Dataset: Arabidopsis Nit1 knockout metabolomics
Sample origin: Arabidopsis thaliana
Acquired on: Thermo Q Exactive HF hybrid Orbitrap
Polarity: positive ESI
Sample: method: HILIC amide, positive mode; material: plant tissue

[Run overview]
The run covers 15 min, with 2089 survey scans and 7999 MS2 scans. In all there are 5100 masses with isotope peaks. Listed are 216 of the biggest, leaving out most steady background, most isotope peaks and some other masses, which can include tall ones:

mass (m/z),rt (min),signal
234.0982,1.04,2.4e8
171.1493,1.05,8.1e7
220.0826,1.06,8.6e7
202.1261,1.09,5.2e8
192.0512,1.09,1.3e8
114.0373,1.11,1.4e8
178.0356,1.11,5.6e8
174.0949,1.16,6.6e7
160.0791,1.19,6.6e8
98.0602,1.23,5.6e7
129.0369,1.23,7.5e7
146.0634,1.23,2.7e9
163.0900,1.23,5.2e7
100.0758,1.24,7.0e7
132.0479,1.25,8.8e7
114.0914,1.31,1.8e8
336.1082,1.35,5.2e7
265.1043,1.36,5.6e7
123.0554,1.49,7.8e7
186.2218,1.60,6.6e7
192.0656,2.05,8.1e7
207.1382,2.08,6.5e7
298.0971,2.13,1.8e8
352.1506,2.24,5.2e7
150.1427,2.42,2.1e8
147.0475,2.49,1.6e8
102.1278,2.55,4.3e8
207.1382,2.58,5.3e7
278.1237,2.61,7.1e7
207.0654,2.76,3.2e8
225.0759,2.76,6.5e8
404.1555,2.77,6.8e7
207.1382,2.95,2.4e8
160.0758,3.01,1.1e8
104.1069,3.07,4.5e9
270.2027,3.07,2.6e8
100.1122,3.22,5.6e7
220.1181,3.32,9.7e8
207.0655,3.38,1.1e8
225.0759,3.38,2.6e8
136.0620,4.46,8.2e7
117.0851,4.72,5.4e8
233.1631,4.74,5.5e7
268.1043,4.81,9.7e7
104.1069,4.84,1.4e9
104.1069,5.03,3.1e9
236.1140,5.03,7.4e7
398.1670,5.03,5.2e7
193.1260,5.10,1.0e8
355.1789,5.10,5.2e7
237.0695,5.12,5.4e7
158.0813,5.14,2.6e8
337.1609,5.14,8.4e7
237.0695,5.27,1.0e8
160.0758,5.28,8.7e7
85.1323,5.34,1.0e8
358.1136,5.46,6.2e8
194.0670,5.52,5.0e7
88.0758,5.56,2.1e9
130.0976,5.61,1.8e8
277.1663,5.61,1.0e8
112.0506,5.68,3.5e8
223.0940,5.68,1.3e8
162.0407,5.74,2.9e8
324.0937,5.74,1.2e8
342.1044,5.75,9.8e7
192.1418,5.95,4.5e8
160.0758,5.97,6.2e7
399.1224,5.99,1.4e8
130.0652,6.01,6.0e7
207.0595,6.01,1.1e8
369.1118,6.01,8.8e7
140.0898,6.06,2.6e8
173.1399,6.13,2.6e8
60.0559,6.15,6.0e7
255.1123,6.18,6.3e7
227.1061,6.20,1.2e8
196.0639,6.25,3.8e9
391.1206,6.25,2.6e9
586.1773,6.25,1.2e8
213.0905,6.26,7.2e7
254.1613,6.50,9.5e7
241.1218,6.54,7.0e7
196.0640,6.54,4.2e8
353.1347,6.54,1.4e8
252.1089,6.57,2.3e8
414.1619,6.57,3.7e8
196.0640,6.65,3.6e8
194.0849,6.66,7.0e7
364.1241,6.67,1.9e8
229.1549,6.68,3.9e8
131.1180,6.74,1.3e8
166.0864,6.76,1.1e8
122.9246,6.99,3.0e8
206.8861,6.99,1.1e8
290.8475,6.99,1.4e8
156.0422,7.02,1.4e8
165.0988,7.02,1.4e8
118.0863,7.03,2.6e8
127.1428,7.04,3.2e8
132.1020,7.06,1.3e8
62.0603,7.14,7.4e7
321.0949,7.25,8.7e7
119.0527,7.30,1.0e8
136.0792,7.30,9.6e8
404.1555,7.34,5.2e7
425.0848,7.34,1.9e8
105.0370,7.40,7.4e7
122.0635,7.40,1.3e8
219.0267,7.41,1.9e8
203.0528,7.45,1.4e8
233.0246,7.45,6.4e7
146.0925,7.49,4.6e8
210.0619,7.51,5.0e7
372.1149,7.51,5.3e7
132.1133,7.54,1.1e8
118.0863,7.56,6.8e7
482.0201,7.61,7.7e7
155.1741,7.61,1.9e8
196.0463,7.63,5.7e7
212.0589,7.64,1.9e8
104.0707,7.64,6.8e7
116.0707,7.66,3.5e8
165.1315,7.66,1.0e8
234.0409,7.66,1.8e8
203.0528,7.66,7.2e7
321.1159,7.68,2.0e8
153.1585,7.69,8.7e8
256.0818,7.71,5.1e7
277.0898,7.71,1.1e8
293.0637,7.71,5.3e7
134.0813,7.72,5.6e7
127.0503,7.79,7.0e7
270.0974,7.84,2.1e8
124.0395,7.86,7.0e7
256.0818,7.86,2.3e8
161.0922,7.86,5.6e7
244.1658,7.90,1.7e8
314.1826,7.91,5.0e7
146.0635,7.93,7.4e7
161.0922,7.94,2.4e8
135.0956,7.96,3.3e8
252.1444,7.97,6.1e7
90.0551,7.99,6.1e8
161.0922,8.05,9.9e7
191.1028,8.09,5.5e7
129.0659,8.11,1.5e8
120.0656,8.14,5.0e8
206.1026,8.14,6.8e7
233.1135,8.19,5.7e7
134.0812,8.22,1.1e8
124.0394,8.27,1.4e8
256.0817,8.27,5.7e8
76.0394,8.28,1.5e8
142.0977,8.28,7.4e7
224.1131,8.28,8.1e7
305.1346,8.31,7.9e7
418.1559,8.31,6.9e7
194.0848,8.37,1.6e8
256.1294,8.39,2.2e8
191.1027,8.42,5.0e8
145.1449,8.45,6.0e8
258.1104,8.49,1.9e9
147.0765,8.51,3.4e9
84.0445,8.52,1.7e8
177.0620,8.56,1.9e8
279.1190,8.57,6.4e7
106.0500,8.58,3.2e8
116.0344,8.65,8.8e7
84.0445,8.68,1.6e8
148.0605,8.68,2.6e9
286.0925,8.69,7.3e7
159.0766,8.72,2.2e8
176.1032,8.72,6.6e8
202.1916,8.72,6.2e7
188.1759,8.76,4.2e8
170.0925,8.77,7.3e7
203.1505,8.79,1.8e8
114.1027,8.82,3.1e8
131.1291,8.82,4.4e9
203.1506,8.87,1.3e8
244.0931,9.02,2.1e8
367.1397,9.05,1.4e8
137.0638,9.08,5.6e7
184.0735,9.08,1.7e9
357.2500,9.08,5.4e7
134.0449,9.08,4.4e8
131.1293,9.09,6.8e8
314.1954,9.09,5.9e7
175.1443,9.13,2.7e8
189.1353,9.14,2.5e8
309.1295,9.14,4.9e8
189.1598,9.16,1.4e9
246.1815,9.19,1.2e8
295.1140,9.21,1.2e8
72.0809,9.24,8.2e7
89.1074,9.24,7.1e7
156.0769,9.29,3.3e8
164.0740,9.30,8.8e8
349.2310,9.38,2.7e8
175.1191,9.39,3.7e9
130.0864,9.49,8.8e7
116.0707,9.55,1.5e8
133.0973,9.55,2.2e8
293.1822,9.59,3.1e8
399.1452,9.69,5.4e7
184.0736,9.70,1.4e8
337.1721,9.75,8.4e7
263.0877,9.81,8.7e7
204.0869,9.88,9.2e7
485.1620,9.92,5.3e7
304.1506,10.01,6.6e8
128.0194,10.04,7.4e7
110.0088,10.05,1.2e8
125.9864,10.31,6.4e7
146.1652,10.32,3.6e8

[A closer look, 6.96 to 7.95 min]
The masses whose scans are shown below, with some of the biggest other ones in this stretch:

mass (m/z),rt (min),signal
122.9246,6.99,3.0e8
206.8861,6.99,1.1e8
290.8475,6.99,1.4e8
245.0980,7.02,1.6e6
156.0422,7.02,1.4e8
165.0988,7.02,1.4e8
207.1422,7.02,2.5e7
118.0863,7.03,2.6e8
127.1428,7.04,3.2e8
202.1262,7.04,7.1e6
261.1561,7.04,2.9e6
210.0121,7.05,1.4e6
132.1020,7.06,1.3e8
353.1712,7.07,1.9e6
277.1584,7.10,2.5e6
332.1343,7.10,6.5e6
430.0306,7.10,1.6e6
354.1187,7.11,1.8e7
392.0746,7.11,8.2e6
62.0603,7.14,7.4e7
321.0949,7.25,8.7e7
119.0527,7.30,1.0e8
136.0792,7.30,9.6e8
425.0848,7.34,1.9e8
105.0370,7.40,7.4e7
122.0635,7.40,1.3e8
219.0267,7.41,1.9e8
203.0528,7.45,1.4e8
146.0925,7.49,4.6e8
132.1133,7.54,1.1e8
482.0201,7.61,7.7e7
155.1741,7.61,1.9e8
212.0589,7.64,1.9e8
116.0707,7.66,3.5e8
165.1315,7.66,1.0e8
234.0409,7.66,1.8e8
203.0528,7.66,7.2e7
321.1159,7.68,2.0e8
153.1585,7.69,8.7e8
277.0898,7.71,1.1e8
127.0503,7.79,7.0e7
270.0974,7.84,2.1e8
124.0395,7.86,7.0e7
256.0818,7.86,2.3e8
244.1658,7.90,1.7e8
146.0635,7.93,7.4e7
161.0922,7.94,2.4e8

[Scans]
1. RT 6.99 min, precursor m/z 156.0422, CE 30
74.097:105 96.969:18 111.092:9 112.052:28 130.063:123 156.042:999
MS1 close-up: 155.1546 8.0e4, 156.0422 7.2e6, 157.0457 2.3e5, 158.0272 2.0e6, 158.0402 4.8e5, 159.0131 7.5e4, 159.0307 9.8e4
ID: Losses from the precursor: CO2 to 112.052, C3H9N to 96.969.

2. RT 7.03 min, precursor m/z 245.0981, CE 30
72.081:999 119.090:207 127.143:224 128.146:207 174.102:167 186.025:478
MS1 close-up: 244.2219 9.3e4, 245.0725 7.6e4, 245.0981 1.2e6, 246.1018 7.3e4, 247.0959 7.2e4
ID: Losses from the precursor: C3H9N to 186.025. Low-mass fragments fit 174.102 C10H12N3+.

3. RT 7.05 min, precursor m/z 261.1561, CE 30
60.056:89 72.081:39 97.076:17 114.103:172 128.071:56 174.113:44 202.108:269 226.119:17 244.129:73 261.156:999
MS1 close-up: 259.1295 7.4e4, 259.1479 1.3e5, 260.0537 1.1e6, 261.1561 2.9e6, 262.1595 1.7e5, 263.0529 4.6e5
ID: Ion C10H21N4O4+, likely [M+H]+ of C10H20N4O4; structure open.
Possible structures for C10H20N4O4 [M+H]+ (probability):
  24% N=C(N)NCCCCNC(CCC(=O)O)C(=O)O
  76% other

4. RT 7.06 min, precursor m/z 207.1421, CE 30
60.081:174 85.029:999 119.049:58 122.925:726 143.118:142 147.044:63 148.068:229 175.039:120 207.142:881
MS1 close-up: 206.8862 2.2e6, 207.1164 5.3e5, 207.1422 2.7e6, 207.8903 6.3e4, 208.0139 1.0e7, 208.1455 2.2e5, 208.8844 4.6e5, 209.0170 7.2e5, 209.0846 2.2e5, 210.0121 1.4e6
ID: Not annotated. The spectrum may be mixed.

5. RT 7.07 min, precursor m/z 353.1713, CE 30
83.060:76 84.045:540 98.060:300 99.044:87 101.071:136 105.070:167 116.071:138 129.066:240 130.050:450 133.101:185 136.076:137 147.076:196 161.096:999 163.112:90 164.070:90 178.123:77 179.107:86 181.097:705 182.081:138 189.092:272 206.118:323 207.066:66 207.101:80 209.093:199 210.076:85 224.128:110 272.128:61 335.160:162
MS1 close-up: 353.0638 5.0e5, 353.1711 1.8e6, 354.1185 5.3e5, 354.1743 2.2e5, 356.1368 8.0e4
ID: Ion C17H25N2O6+, likely [M+H]+ of C17H24N2O6; structure open.

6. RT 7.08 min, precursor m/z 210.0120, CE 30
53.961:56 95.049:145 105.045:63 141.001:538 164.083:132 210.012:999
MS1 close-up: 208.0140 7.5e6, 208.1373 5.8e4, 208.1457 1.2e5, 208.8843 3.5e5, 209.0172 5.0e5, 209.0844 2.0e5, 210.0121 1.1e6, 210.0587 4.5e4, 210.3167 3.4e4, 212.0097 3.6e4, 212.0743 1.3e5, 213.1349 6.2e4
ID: Unassigned.

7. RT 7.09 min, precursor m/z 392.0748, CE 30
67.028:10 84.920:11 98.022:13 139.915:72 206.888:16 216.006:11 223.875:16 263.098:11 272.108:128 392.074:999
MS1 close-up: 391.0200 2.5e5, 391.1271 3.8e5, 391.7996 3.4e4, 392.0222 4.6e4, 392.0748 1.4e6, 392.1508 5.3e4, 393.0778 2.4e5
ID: Ion formula C16H19KNO8+; adduct and structure open. This ion alone may not settle the call.

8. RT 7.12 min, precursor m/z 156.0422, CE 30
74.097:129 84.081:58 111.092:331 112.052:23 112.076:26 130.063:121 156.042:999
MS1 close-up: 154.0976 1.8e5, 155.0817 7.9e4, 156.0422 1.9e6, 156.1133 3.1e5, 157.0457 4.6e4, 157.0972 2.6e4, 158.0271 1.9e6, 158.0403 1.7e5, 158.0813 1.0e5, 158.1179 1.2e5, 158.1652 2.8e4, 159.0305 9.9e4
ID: No confident match or formula.

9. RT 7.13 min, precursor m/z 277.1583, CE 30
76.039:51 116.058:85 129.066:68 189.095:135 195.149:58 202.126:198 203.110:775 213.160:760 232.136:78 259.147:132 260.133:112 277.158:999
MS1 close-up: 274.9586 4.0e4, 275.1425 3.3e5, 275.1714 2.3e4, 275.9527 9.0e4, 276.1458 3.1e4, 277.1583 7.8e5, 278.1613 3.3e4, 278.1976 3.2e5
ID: Ion C12H25N2O3S+, likely [M+H]+ of C12H24N2O3S; structure open. Class: Carboxylic acids and derivatives.

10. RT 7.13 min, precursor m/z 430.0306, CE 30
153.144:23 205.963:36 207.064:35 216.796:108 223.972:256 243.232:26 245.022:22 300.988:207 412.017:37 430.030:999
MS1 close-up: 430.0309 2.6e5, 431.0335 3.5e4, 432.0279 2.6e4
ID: Likely inorganic or metal-containing ion.

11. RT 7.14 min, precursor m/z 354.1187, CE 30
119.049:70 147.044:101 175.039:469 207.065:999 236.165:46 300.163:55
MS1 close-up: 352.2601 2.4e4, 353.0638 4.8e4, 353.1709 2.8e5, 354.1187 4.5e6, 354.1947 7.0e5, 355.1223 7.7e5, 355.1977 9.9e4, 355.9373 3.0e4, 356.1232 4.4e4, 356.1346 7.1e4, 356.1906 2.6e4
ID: Ion formula C16H20NO8+; adduct and structure open.

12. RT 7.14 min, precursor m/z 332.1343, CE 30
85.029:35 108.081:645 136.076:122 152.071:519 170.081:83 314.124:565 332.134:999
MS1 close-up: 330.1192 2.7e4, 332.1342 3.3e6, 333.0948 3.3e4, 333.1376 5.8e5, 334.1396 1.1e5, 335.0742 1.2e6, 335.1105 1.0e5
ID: Losses from the precursor: H2O to 314.124, C6H10O5 to 170.081, C6H12O6 to 152.071. Tentatively Pyridoxine + O-Hex, Cc1ncc(COC2OC(CO)C(O)C(O)C2O)c(CO)c1O or a related isomer (C14H21NO8, [M+H]+). Class: Pyridines and derivatives.
Possible structures for C14H21NO8 [M+H]+ (probability):
  24% Pyridoxine + O-Hex, Cc1ncc(COC2OC(CO)C(O)C(O)C2O)c(CO)c1O
  6% Cc1ncc(COCC2OC(O)C(O)C(O)C2O)c(CO)c1O
  4% Cc1ncc(COC2(CO)OC(CO)C(O)C2O)c(CO)c1O
  66% other

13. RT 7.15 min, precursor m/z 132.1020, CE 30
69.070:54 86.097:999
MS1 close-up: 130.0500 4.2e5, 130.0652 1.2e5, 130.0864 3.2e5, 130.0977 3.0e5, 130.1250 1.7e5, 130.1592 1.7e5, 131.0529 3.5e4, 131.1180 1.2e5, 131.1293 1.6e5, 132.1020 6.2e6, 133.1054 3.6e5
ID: Losses from the precursor: CH2O2 to 86.097. Ion C6H14NO2+, likely [M+H]+ of C6H13NO2; structure open. Class: Carboxylic acids and derivatives.
Possible structures for C6H13NO2 [M+H]+ (probability):
  36% Leucine, CC(C)CC(N)C(=O)O
  9% Isoleucine, CCC(C)C(N)C(=O)O
  55% other

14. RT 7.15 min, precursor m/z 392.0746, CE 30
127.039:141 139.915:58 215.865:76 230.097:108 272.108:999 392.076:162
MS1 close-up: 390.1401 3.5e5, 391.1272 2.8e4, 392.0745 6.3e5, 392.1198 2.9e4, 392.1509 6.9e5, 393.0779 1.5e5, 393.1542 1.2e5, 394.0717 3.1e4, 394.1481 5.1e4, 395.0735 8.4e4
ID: Ion formula C16H19KNO8+; adduct and structure open. This ion alone may not settle the call. The spectrum may be mixed.

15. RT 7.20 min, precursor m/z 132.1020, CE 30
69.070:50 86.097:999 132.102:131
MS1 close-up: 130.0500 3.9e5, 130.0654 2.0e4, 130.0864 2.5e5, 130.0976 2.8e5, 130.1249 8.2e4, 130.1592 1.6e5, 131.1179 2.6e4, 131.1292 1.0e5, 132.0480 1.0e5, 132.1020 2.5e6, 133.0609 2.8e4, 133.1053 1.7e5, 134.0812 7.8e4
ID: Losses from the precursor: CH2O2 to 86.097. Tentatively Isoleucine, CCC(C)C(N)C(=O)O or a related isomer (C6H13NO2, [M+H]+).

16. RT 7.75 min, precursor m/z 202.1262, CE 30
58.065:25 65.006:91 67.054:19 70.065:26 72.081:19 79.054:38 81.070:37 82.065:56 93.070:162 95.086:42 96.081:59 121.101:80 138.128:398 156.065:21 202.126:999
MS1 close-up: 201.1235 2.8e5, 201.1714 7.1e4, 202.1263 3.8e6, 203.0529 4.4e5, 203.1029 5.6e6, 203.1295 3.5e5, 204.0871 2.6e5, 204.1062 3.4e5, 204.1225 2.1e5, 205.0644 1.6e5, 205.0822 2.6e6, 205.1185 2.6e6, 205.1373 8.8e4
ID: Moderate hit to 9-methanesulfinylnonanenitrile, CS(=O)CCCCCCCCC#N; C10H19NOS as [M+H]+. The formula is firmer than the structure. Belongs to Sulfoxides.

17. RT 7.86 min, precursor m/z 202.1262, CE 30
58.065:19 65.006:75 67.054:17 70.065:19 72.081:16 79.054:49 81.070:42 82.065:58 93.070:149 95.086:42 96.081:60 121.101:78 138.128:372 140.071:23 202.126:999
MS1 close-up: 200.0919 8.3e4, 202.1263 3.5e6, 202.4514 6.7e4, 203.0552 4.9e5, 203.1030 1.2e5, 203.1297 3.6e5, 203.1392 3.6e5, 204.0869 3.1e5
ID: C10H19NOS, [M+H]+: 9-methanesulfinylnonanenitrile or an isomer (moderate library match). CS(=O)CCCCCCCCC#N

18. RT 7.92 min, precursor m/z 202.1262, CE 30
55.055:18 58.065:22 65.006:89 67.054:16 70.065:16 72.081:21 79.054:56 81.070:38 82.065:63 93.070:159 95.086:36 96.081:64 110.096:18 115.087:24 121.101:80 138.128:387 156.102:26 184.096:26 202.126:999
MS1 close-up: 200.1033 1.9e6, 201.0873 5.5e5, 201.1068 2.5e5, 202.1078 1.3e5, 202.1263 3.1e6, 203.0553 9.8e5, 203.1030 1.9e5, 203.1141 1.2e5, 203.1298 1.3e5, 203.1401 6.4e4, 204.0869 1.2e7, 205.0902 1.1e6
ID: [M+H]+ of C10H19NOS. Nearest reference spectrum 9-methanesulfinylnonanenitrile, CS(=O)CCCCCCCCC#N; the fit is partial, so an isomer is as likely. Compound class: Organosulfur compounds > Sulfoxides.

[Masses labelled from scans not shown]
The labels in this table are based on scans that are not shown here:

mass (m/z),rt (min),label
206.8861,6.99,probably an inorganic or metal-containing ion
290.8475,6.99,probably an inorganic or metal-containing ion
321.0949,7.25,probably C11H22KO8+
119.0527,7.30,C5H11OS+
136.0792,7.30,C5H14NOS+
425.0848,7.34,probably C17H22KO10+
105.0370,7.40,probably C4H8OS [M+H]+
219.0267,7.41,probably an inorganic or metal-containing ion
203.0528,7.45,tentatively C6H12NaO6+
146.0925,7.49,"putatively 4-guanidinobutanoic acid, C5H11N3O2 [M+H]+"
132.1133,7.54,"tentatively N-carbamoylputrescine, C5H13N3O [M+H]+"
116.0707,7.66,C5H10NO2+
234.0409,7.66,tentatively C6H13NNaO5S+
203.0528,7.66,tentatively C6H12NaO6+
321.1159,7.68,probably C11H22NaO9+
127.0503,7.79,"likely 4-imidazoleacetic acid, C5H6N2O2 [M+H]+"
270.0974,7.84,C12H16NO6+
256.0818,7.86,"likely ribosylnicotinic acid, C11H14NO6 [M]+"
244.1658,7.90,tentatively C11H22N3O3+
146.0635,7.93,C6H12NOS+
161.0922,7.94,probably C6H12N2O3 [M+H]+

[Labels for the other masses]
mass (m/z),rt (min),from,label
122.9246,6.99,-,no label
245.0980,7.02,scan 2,no label
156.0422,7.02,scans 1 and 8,no label
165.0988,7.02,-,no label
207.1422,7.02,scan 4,no label
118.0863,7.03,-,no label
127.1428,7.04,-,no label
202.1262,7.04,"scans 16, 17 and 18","tentatively 9-methanesulfinylnonanenitrile or an isomer, C10H19NOS [M+H]+"
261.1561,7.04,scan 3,probably C10H20N4O4 [M+H]+
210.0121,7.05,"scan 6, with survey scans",probably an isotope peak of 208.0139
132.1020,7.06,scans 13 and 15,"tentatively Isoleucine or an isomer, C6H13NO2 [M+H]+"
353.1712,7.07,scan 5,probably C17H24N2O6 [M+H]+
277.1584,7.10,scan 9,probably C12H24N2O3S [M+H]+
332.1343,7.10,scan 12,"tentatively Pyridoxine + O-Hex or an isomer, C14H21NO8 [M+H]+"
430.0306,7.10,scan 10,probably an inorganic or metal-containing ion
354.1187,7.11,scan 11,C16H20NO8+
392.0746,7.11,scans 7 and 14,probably C16H19KNO8+
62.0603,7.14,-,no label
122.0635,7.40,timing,probably [M+NH4]+ of the molecule that gives 105.0370 (C4H8OS)
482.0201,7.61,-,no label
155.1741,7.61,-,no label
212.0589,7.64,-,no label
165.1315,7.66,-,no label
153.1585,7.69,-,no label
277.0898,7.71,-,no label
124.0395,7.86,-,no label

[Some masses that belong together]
- At 7.40 min, 2 masses probably come from one molecule, C4H8OS: 105.0370 [M+H]+ and 122.0635 [M+NH4]+.